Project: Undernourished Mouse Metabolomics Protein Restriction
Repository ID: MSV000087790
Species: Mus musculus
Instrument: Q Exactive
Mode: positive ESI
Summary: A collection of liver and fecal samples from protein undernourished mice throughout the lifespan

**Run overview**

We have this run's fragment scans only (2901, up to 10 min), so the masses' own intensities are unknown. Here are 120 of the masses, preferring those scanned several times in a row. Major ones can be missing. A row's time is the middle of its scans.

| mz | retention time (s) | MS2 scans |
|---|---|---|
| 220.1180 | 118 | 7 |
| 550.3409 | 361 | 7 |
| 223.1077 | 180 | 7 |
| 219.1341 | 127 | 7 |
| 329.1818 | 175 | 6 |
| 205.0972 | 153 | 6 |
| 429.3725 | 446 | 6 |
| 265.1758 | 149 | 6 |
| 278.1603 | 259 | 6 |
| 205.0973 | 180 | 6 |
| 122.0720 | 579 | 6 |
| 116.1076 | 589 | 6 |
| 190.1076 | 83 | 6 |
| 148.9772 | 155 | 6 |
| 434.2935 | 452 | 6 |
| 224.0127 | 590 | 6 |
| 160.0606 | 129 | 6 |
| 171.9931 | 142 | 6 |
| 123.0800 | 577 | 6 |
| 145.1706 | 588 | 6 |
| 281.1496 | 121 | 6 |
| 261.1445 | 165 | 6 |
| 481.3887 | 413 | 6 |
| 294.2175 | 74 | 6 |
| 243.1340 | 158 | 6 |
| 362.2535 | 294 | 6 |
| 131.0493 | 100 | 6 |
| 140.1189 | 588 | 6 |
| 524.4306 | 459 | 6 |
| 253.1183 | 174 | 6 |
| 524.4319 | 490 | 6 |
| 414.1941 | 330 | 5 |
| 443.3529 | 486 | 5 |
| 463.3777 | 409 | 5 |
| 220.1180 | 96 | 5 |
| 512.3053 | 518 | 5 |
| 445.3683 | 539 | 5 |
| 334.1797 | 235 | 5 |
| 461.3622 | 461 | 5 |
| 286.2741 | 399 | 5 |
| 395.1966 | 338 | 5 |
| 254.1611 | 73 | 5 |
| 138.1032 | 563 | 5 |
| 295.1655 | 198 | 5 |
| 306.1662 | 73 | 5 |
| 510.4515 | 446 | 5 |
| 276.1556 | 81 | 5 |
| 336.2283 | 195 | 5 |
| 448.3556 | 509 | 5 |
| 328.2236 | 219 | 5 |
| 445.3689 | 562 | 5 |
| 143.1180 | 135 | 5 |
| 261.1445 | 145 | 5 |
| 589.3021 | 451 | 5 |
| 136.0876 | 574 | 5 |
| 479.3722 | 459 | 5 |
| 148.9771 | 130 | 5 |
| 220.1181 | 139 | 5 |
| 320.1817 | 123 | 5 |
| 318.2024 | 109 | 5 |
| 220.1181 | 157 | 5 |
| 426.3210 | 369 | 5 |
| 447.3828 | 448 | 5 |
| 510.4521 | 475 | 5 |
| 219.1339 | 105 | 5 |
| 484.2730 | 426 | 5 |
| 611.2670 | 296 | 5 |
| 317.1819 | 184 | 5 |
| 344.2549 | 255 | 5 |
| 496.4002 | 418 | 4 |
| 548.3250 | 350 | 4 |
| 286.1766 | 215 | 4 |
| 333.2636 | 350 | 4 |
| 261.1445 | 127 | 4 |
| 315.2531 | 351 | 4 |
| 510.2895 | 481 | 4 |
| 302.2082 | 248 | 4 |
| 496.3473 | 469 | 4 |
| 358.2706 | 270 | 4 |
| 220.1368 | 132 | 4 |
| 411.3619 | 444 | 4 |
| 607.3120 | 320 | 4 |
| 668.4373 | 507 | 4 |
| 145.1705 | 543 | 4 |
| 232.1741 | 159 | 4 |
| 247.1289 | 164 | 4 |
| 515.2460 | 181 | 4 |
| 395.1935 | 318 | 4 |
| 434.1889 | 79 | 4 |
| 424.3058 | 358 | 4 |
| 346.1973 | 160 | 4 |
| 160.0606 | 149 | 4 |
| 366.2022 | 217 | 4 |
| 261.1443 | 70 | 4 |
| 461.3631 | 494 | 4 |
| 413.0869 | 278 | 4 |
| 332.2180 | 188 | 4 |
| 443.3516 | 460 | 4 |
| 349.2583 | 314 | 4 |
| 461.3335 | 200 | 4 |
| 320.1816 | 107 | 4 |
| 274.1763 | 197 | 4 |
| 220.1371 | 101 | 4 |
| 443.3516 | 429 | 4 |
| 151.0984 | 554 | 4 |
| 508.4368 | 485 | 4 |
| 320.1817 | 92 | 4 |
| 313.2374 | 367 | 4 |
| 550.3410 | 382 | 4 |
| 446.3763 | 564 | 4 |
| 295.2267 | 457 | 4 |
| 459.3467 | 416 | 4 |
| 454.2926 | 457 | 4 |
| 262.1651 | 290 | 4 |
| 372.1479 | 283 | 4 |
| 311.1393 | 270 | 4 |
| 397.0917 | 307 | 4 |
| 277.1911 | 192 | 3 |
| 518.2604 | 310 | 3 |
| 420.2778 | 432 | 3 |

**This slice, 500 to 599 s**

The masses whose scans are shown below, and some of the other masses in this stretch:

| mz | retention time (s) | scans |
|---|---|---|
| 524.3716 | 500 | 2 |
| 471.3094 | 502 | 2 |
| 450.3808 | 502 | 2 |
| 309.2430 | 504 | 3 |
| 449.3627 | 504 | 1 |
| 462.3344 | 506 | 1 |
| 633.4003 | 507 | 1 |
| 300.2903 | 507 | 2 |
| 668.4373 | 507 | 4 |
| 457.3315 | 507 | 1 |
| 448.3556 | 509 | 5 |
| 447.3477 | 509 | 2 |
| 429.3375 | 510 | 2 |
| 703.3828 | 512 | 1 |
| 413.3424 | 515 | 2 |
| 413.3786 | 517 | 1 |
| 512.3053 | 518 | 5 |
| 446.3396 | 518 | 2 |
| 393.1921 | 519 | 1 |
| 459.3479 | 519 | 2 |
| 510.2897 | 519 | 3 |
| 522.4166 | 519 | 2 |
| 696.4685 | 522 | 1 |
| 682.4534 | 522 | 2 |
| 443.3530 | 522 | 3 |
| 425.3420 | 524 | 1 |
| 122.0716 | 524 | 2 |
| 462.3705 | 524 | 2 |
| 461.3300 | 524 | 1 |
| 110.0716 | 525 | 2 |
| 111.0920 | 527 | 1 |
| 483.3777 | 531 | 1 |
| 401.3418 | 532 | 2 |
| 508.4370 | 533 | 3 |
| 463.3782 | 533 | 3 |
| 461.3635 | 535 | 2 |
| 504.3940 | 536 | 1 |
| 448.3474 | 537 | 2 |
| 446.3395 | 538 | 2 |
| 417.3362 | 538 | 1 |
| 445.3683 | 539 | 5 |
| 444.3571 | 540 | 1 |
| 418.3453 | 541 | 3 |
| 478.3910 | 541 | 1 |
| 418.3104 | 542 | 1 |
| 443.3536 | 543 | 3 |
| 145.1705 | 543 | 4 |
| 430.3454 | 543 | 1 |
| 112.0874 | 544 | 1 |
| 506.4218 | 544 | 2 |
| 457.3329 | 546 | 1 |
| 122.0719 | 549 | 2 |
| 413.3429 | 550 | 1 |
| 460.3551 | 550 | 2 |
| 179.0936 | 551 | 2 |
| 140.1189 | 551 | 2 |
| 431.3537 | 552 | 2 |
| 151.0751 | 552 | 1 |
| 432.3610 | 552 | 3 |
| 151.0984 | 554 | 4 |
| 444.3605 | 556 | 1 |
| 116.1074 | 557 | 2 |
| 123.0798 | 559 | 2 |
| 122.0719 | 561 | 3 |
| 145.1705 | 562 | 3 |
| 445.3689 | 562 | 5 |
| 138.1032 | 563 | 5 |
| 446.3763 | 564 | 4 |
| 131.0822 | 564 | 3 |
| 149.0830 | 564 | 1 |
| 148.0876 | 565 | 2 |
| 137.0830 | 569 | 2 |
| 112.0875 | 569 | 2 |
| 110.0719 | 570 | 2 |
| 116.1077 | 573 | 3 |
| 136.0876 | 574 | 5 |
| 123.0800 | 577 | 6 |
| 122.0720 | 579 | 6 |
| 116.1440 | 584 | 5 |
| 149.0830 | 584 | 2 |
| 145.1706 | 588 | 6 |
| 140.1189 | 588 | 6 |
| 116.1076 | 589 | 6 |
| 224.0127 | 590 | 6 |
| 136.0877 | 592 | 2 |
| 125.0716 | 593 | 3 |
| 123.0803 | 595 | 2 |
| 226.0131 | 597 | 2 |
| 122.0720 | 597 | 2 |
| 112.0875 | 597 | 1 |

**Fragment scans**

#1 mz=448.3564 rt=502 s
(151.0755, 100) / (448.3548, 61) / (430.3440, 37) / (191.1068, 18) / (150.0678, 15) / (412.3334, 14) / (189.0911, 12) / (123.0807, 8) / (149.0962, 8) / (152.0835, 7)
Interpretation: Losses from the precursor: H2O to 430.3440. Fragments with one fitting formula: 149.0962 C10H13O+, 123.0807 C8H11O+. Formula candidates: C25H51ClNO3+, score 0.22; C24H51NO4P+, score 0.18.

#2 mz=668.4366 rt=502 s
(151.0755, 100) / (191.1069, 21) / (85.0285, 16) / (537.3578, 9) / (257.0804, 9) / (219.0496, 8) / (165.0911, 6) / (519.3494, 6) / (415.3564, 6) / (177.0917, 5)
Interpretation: Ion C36H62NO10+, likely [M+NH4]+ of C36H58O10; structure open. This scan alone may not settle the call.
Assigned peaks: m/z 537.3578 C34H49O5+; m/z 415.3564 C28H47O2+; m/z 257.0804 C15H13O4+; m/z 219.0496 C8H11O7+; m/z 191.1069 C12H15O2+; m/z 177.0917 C11H13O2+; m/z 165.0911 C10H13O2+; m/z 151.0755 C9H11O2+; m/z 85.0285 C4H5O2+

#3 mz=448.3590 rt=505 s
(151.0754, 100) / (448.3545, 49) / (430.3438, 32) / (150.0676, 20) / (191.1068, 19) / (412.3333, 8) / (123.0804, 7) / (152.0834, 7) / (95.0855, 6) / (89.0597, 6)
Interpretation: Fragments with one fitting formula: 123.0804 C8H11O+, 95.0855 C7H11+, 89.0597 C4H9O2+.

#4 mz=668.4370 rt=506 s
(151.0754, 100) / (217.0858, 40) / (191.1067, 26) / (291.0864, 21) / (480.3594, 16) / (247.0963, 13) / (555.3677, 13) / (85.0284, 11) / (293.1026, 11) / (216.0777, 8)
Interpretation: Ion C36H62NO10+, likely [M+NH4]+ of C36H58O10; structure open.
Assigned peaks: m/z 555.3677 C34H51O6+; m/z 293.1026 C15H17O6+; m/z 291.0864 C15H15O6+; m/z 247.0963 C14H15O4+; m/z 217.0858 C13H13O3+; m/z 191.1067 C12H15O2+; m/z 151.0754 C9H11O2+; m/z 85.0284 C4H5O2+

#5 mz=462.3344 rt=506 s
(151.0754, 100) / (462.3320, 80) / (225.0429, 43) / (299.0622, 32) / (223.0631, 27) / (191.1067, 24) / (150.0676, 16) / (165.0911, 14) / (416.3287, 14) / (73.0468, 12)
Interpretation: Reads as siloxane background ion.

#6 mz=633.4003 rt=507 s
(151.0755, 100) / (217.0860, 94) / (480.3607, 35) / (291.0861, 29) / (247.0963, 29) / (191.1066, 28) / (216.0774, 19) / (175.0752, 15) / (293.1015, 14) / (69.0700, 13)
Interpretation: Comes out with scan 2, and together they fit one molecule, C36H58O10, as [M+NH4]+ there and [M+H-H2O]+ here. Going by this scan only: Formula candidates: C36H57O9+, score 0.74. If right, neutral C36H56O9, [M+H]+. If C36H57O9+: assigned ions: 293.1015 C15H17O6+, 291.0861 C15H15O6+, 247.0963 C14H15O4+, 217.0860 C13H13O3+, 191.1066 C12H15O2+, 175.0752 C11H11O2+, 151.0755 C9H11O2+, 69.0700 C5H9+.

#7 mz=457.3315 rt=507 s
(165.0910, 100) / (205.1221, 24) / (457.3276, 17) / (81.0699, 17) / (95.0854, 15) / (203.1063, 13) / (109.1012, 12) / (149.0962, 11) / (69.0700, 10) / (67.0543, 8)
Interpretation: Tentatively CC(=CCCC(C)=CCCC1(C)CCc2c(C)c(O)c(C)c(C)c2O1)CCC=C(CO)CO or a related isomer (C29H44O4, [M+H]+). Likely class: Prenol lipids.
Possible structures for C29H44O4 [M+H]+ (probability): 0.15 CC(=CCCC(C)=CCCC1(C)CCc2c(C)c(O)c(C)c(C)c2O1)CCC=C(CO)CO; 0.05 CC(=CCCC1(C)CCc2c(C)c(O)c(C)c(C)c2O1)CCC=C(C)CCCC(C)C(=O)O (in silico); 0.80 none of these
Assigned peaks: m/z 457.3276 precursor; m/z 205.1221 C13H17O2+; m/z 203.1063 C13H15O2+; m/z 165.0910 C10H13O2+; m/z 149.0962 C10H13O+; m/z 109.1012 C8H13+; m/z 95.0854 C7H11+; m/z 81.0699 C6H9+; m/z 69.0700 C5H9+; m/z 67.0543 C5H7+

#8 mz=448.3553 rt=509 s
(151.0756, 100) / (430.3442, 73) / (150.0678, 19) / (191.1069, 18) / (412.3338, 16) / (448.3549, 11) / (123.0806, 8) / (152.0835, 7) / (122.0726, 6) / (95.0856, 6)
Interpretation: Losses from the precursor: H2O to 430.3442, 2 H2O to 412.3338. Fragments with one fitting formula: 151.0756 C9H11O2+, 123.0806 C8H11O+, 95.0856 C7H11+. Formula candidates: C24H51NO4P+, score 0.44; C25H51ClNO3+, score 0.40.

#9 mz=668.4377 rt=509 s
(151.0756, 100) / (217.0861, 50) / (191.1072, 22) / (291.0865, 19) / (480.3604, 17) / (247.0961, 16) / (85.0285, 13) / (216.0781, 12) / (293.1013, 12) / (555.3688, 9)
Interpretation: Ion C36H62NO10+, likely [M+NH4]+ of C36H58O10; structure open.
Assigned peaks: m/z 555.3688 C34H51O6+; m/z 293.1013 C15H17O6+; m/z 291.0865 C15H15O6+; m/z 247.0961 C14H15O4+; m/z 217.0861 C13H13O3+; m/z 216.0781 C13H12O3+•; m/z 191.1072 C12H15O2+; m/z 151.0756 C9H11O2+; m/z 85.0285 C4H5O2+

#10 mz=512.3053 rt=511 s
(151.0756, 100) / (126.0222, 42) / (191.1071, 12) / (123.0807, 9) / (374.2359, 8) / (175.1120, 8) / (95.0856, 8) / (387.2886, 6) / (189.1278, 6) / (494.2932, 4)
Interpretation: Ion C27H46NO6S+, likely [M+H]+ of C27H45NO6S; structure open.
Possible structures for C27H45NO6S [M+H]+ (probability): 0.17 Cc1c(O)cc2c(c1C)OC(C)(CCCC(C)CCCC(C)CCC(=O)NCCS(=O)(=O)O)CC2 (in silico); 0.83 none of these
Assigned peaks: m/z 494.2932 C27H44NO5S+ (H2O lost); m/z 387.2886 C25H39O3+ (C2H7NO3S lost); m/z 374.2359 C19H36NO4S+ (C8H10O2 lost); m/z 191.1071 C12H15O2+; m/z 189.1278 C13H17O+; m/z 175.1120 C12H15O+; m/z 151.0756 C9H11O2+; m/z 126.0222 C2H8NO3S+; m/z 123.0807 C8H11O+; m/z 95.0856 C7H11+

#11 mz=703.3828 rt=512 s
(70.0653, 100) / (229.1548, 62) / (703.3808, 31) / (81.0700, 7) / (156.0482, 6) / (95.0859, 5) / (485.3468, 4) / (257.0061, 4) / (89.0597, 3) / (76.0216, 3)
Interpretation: Fragments with one fitting formula: 81.0700 C6H9+, 70.0653 C4H8N+. Formula candidates: C34H59N2O11S+, score 0.15.

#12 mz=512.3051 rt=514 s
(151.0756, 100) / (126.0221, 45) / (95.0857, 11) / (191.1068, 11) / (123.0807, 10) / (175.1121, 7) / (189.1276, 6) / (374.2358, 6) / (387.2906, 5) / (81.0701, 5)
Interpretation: Ion C27H46NO6S+, likely [M+H]+ of C27H45NO6S; structure open.
Possible structures for C27H45NO6S [M+H]+ (probability): 0.17 Cc1c(O)cc2c(c1C)OC(C)(CCCC(C)CCCC(C)CCC(=O)NCCS(=O)(=O)O)CC2 (in silico); 0.83 none of these
Assigned peaks: m/z 387.2906 C25H39O3+ (C2H7NO3S lost); m/z 374.2358 C19H36NO4S+ (C8H10O2 lost); m/z 191.1068 C12H15O2+; m/z 189.1276 C13H17O+; m/z 175.1121 C12H15O+; m/z 151.0756 C9H11O2+; m/z 126.0221 C2H8NO3S+; m/z 123.0807 C8H11O+; m/z 95.0857 C7H11+; m/z 81.0701 C6H9+

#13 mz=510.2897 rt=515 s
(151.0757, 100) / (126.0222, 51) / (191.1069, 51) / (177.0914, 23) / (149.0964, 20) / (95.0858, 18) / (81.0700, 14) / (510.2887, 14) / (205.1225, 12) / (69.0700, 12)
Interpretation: Best ion formula, uncertain: C27H44NO6S+.
Assigned peaks: m/z 510.2887 precursor; m/z 205.1225 C13H17O2+; m/z 191.1069 C12H15O2+; m/z 177.0914 C11H13O2+; m/z 151.0757 C9H11O2+; m/z 149.0964 C10H13O+; m/z 126.0222 C2H8NO3S+; m/z 95.0858 C7H11+; m/z 81.0700 C6H9+; m/z 69.0700 C5H9+

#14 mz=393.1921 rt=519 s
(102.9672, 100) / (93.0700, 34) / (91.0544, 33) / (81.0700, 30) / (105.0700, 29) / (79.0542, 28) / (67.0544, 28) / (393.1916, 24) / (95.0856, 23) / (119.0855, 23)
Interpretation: Formula candidates: C22H33O2S2+, score 0.82. If C22H33O2S2+: assigned ions: 119.0855 C9H11+, 105.0700 C8H9+, 102.9672 C3H3S2+, 95.0856 C7H11+, 93.0700 C7H9+, 91.0544 C7H7+, 81.0700 C6H9+, 79.0542 C6H7+, 67.0544 C5H7+.

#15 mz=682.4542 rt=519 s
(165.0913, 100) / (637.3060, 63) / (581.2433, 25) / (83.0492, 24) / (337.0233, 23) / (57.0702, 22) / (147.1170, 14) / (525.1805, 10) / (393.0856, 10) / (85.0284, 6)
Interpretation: Ion C37H64NO10+, likely [M+NH4]+ of C37H60O10; structure open. This scan alone may not settle the call.
Assigned peaks: m/z 165.0913 C10H13O2+; m/z 147.1170 C11H15+; m/z 85.0284 C4H5O2+; m/z 83.0492 C5H7O+; m/z 57.0702 C4H9+

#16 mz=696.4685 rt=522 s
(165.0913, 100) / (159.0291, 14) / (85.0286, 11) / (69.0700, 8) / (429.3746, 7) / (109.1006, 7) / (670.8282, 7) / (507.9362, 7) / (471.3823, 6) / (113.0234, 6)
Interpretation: Fragments with one fitting formula: 165.0913 C10H13O2+, 113.0234 C5H5O3+, 109.1006 C8H13+, 85.0286 C4H5O2+, 69.0700 C5H9+.

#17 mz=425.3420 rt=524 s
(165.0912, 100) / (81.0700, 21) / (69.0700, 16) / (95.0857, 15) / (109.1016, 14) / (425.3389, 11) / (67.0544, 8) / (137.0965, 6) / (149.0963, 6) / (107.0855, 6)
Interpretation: Tentatively alpha-Tocotrienol, CC(C)=CCCC(C)=CCCC(C)=CCCC1(C)CCc2c(C)c(O)c(C)c(C)c2O1 or a related isomer (C29H44O2, [M+H]+). Likely class: Prenol lipids.
Possible structures for C29H44O2 [M+H]+ (probability): 0.39 alpha-Tocotrienol, CC(C)=CCCC(C)=CCCC(C)=CCCC1(C)CCc2c(C)c(O)c(C)c(C)c2O1; 0.03 C=CC(=C(C)CCC=C(C)CCCC(C)C)C1(C)CCc2c(C)c(O)c(C)c(C)c2O1; 0.58 none of these
Assigned peaks: m/z 425.3389 precursor; m/z 165.0912 C10H13O2+; m/z 149.0963 C10H13O+; m/z 137.0965 C9H13O+; m/z 109.1016 C8H13+; m/z 107.0855 C8H11+; m/z 95.0857 C7H11+; m/z 81.0700 C6H9+; m/z 69.0700 C5H9+; m/z 67.0544 C5H7+

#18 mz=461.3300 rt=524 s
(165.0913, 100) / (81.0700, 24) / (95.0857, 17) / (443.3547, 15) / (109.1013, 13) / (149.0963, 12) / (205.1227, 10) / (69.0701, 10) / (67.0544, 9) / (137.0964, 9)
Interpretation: Fragments with one fitting formula: 165.0913 C10H13O2+, 149.0963 C10H13O+, 137.0964 C9H13O+, 109.1013 C8H13+, 95.0857 C7H11+, 81.0700 C6H9+, 69.0701 C5H9+, 67.0544 C5H7+. Formula candidates: C25H49O5S+, score 0.41.

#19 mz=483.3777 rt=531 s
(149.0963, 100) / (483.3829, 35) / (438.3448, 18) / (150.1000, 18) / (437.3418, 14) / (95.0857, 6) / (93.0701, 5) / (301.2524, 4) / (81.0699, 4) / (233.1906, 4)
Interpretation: Fragments with one fitting formula: 149.0963 C10H13O+, 95.0857 C7H11+, 93.0701 C7H9+. Formula candidates: C27H51N2O5+, score 0.16.

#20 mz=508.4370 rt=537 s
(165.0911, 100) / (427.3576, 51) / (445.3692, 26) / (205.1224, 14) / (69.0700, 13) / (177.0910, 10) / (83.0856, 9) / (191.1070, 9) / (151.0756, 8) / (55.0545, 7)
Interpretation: Ion formula C31H58NO4+; adduct and structure open. Likely class: Prenol lipids.
Assigned peaks: m/z 445.3692 C29H49O3+; m/z 427.3576 C29H47O2+; m/z 205.1224 C13H17O2+; m/z 191.1070 C12H15O2+; m/z 177.0910 C11H13O2+; m/z 165.0911 C10H13O2+; m/z 151.0756 C9H11O2+; m/z 83.0856 C6H11+; m/z 69.0700 C5H9+; m/z 55.0545 C4H7+

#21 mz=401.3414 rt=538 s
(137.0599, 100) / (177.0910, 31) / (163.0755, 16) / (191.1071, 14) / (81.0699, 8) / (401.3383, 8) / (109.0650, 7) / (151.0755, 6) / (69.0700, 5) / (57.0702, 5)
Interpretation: Ion formula C27H45O2+; adduct and structure open. Likely class: Prenol lipids.
Assigned peaks: m/z 401.3383 precursor; m/z 191.1071 C12H15O2+; m/z 177.0910 C11H13O2+; m/z 163.0755 C10H11O2+; m/z 151.0755 C9H11O2+; m/z 137.0599 C8H9O2+; m/z 109.0650 C7H9O+; m/z 81.0699 C6H9+; m/z 69.0700 C5H9+; m/z 57.0702 C4H9+

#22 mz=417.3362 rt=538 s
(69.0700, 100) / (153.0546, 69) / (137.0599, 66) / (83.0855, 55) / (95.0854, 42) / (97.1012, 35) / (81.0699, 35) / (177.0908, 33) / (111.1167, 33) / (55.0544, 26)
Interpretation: Ion formula C27H45O3+; adduct and structure open. Likely class: Prenol lipids.
Assigned peaks: m/z 177.0908 C11H13O2+; m/z 153.0546 C8H9O3+; m/z 137.0599 C8H9O2+; m/z 111.1167 C8H15+; m/z 97.1012 C7H13+; m/z 95.0854 C7H11+; m/z 83.0855 C6H11+; m/z 81.0699 C6H9+; m/z 69.0700 C5H9+; m/z 55.0544 C4H7+

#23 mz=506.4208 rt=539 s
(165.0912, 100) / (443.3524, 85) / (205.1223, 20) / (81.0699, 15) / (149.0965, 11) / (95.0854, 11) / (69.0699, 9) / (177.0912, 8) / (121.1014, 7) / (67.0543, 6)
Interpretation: Best ion formula, uncertain: C31H56NO4+.
Assigned peaks: m/z 443.3524 C29H47O3+; m/z 205.1223 C13H17O2+; m/z 177.0912 C11H13O2+; m/z 165.0912 C10H13O2+; m/z 149.0965 C10H13O+; m/z 121.1014 C9H13+; m/z 95.0854 C7H11+; m/z 81.0699 C6H9+; m/z 69.0699 C5H9+; m/z 67.0543 C5H7+

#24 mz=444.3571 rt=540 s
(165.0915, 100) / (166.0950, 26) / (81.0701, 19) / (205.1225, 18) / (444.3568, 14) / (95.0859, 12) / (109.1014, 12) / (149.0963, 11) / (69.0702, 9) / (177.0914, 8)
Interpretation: Best ion formula, uncertain: C29H47O3+. Likely class: Prenol lipids. The selected precursor is its M+1 isotope peak.

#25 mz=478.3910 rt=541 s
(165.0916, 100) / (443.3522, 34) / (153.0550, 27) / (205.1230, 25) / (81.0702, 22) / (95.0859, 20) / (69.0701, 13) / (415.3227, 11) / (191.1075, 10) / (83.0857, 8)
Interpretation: Losses from the precursor: H2O + NH3 to 443.3522. Fragments with one fitting formula: 165.0916 C10H13O2+, 153.0550 C8H9O3+, 95.0859 C7H11+, 83.0857 C6H11+, 81.0702 C6H9+, 69.0701 C5H9+. Formula candidates: C29H52NO4+, score 0.31.

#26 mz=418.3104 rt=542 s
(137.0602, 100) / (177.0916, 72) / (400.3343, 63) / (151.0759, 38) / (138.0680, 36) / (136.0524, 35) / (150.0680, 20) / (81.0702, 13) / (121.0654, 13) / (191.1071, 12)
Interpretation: Fragments with one fitting formula: 151.0759 C9H11O2+, 137.0602 C8H9O2+, 121.0654 C8H9O+, 81.0702 C6H9+.

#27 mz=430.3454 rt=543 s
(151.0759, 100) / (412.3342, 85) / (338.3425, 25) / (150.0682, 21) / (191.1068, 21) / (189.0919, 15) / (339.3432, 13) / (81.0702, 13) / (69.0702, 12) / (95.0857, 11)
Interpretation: Losses from the precursor: H2O to 412.3342. Fragments with one fitting formula: 151.0759 C9H11O2+, 95.0857 C7H11+, 81.0702 C6H9+, 69.0702 C5H9+. Formula candidates: C24H49NO3P+, score 0.11.

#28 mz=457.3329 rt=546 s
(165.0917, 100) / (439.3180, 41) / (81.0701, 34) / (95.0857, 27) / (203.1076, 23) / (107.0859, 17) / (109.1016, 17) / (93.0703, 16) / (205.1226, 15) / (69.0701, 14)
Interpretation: Tentatively CC(=CCCC(C)=CCCC1(C)CCc2c(C)c(O)c(C)c(C)c2O1)CCC=C(CO)CO or a related isomer (C29H44O4, [M+H]+). Likely class: Prenol lipids.
Possible structures for C29H44O4 [M+H]+ (probability): 0.15 CC(=CCCC(C)=CCCC1(C)CCc2c(C)c(O)c(C)c(C)c2O1)CCC=C(CO)CO; 0.05 CC(=CCCC1(C)CCc2c(C)c(O)c(C)c(C)c2O1)CCC=C(C)CCCC(C)C(=O)O (in silico); 0.80 none of these
Assigned peaks: m/z 205.1226 C13H17O2+; m/z 165.0917 C10H13O2+; m/z 109.1016 C8H13+; m/z 107.0859 C8H11+; m/z 95.0857 C7H11+; m/z 93.0703 C7H9+; m/z 81.0701 C6H9+; m/z 69.0701 C5H9+

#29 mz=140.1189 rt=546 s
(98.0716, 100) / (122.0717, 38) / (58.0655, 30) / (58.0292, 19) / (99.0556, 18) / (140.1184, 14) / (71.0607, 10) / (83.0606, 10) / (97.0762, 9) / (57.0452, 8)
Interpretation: Ion C7H14N3+, likely [M+H]+ of C7H13N3; structure open.
Assigned peaks: m/z 140.1184 precursor; m/z 98.0716 C4H8N3+ (C3H6 lost); m/z 97.0762 C5H9N2+ (C2H5N lost); m/z 83.0606 C4H7N2+ (C3H7N lost); m/z 71.0607 C3H7N2+ (C4H7N lost); m/z 58.0655 C3H8N+ (C4H6N2 lost); m/z 57.0452 C2H5N2+ (C5H9N lost)

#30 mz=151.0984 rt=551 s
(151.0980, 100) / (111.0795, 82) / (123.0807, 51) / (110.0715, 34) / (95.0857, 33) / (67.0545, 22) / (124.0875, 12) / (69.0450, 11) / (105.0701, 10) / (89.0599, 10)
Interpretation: Ion formula C7H11N4+; adduct and structure open. This scan alone may not settle the call.
Assigned peaks: m/z 151.0980 precursor; m/z 124.0875 C6H10N3+ (HCN lost); m/z 110.0715 C5H8N3+ (C2H3N lost); m/z 69.0450 C3H5N2+ (C4H6N2 lost); m/z 67.0545 C5H7+ (C2H4N4 lost)

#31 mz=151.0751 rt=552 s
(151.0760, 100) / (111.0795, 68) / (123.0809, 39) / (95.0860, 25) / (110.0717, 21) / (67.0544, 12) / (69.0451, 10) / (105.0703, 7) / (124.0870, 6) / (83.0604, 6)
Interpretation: Ion formula C9H11O2+; adduct and structure open.
Assigned peaks: m/z 151.0760 precursor; m/z 123.0809 C8H11O+ (CO lost); m/z 105.0703 C8H9+ (CH2O2 lost); m/z 95.0860 C7H11+ (C2O2 lost); m/z 67.0544 C5H7+ (C4H4O2 lost)

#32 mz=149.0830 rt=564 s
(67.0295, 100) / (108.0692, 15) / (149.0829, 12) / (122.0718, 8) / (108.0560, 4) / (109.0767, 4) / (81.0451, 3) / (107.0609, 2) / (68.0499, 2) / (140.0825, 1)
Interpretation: Ion C7H9N4+, likely [M+H]+ of C7H8N4; structure open.
Possible structures for C7H8N4 [M+H]+ (probability): 0.15 (2,6-dimethylpyrimidin-4-yl)cyanamide, Cc1cc(NC#N)nc(C)n1; 0.10 5,7-dimethyl-[1,2,4]triazolo[1,5-a]pyrimidine, Cc1cc(C)n2ncnc2n1; 0.05 5,7-dimethyl-[1,2,4]triazolo[4,3-c]pyrimidine, Cc1cc2nncn2c(C)n1; 0.03 5,7-Dimethyl-[1,2,4]triazolo[4,3-a]pyrimidine, Cc1cc(C)n2cnnc2n1; 0.67 none of these
Assigned peaks: m/z 149.0829 precursor; m/z 122.0718 C6H8N3+ (HCN lost); m/z 108.0560 C5H6N3+ (C2H3N lost); m/z 67.0295 C3H3N2+ (C4H6N2 lost)

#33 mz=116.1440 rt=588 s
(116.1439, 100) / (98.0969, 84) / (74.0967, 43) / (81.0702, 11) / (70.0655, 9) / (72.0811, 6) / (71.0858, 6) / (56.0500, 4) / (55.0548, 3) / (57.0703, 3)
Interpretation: Ion C7H18N+, likely [M+H]+ of C7H17N; structure open.

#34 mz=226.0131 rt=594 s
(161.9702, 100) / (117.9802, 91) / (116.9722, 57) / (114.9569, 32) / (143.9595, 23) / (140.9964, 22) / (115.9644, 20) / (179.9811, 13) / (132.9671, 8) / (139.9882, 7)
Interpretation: Reads as inorganic or metal-containing ion.

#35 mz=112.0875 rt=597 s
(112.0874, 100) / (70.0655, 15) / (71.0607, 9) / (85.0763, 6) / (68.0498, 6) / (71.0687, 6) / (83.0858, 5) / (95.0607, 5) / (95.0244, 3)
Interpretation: Losses from the precursor: NH3 to 95.0607, HCN to 85.0763. Fragments with one fitting formula: 95.0607 C5H7N2+, 85.0763 C4H9N2+, 83.0858 C6H11+, 71.0607 C3H7N2+, 70.0655 C4H8N+, 68.0498 C4H6N+. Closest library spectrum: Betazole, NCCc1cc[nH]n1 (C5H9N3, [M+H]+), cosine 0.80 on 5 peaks; too weak to name it.

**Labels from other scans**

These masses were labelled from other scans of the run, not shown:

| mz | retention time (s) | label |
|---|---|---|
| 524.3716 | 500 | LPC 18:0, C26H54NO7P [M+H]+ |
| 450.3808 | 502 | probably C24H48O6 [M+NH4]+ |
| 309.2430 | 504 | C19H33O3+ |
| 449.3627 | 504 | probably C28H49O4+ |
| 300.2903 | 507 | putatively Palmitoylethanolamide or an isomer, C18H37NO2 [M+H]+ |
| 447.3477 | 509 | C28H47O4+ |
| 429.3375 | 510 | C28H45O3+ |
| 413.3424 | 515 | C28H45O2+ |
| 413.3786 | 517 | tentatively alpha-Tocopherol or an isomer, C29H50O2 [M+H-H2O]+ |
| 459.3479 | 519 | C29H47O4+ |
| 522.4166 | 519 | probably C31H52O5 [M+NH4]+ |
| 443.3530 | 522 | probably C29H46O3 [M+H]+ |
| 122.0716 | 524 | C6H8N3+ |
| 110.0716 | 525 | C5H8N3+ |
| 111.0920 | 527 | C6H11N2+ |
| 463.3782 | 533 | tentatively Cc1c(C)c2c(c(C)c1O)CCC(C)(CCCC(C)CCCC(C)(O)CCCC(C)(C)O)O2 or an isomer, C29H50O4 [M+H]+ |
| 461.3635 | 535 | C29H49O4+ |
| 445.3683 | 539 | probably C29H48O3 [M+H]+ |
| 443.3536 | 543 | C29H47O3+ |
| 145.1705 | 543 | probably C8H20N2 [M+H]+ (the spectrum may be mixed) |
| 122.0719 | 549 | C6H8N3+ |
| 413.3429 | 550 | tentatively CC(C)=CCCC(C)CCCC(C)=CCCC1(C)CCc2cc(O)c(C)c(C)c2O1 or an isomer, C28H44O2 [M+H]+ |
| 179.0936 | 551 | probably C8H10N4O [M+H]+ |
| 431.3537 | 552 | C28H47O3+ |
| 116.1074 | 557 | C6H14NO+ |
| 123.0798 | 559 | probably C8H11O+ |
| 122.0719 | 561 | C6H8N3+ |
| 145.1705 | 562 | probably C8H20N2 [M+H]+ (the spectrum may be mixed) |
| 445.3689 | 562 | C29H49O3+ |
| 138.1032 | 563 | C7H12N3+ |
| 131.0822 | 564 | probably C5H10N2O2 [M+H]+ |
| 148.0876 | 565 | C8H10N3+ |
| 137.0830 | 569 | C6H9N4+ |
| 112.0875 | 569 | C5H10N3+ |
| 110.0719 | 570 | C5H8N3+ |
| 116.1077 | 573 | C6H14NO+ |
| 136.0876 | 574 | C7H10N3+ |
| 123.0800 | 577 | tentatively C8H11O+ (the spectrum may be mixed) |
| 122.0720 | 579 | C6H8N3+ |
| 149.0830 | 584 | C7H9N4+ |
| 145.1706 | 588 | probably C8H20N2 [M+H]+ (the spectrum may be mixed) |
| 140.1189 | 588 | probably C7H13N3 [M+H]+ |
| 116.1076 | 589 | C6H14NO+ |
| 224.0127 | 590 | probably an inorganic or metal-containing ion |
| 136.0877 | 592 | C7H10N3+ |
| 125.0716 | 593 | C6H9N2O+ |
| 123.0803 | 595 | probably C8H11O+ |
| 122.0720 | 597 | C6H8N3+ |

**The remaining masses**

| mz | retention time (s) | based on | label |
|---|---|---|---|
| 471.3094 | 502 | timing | probably [M+K]+ of the molecule that gives 450.3808 (C24H48O6) |
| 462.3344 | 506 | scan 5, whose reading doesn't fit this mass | unassigned |
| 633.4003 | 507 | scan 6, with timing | probably [M+H-H2O]+ of the molecule that gives 668.4373 (C36H58O10) |
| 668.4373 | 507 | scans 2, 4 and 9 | probably C36H58O10 [M+NH4]+ |
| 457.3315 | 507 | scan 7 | tentatively CC(=CCCC(C)=CCCC1(C)CCc2c(C)c(O)c(C)c(C)c2O1)CCC=C(CO)CO or an isomer, C29H44O4 [M+H]+ |
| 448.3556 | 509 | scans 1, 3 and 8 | unassigned |
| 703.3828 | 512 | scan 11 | unassigned |
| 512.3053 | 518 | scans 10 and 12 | probably C27H45NO6S [M+H]+ |
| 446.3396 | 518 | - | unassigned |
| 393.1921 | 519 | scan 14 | unassigned |
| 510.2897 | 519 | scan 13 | tentatively C27H44NO6S+ |
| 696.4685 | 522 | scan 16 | unassigned |
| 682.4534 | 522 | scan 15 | probably C37H60O10 [M+NH4]+ |
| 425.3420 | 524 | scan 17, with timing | tentatively alpha-Tocotrienol or an isomer, C29H44O2 [M+H]+, though it may just be [M+H-H2O]+ of the molecule that gives 443.3530 (C29H46O3) |
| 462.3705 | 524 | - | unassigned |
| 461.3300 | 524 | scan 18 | unassigned |
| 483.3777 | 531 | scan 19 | unassigned |
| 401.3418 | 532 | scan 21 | C27H45O2+ |
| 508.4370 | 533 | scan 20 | C31H58NO4+ |
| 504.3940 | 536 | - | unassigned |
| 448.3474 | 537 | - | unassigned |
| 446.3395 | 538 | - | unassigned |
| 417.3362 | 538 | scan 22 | C27H45O3+ |
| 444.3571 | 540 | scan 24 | perhaps an isotope peak of C29H47O3+ |
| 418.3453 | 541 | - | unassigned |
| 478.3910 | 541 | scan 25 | unassigned |
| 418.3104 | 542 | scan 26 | unassigned |
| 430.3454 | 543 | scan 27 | unassigned |
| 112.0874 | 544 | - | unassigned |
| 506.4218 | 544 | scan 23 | tentatively C31H56NO4+ |
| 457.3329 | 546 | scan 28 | tentatively CC(=CCCC(C)=CCCC1(C)CCc2c(C)c(O)c(C)c(C)c2O1)CCC=C(CO)CO or an isomer, C29H44O4 [M+H]+ |
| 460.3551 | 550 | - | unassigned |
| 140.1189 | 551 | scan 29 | probably C7H13N3 [M+H]+ |
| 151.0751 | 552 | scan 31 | C9H11O2+ |
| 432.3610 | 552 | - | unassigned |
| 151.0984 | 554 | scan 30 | probably C7H11N4+ |
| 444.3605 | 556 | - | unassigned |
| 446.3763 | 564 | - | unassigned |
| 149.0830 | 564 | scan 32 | probably C7H8N4 [M+H]+ |
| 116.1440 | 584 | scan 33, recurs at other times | probably C7H17N [M+H]+ (perhaps background, or a peak's tail) |
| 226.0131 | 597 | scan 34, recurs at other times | probably an inorganic or metal-containing ion (perhaps background, or a peak's tail) |
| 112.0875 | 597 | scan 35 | unassigned |

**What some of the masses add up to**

- At 502 s, 2 masses probably come from one molecule, C24H48O6: 450.3808 [M+NH4]+ and 471.3094 [M+K]+.
- At 507 s, 2 masses probably come from one molecule, C36H58O10: 668.4373 [M+NH4]+ and 633.4003 [M+H-H2O]+.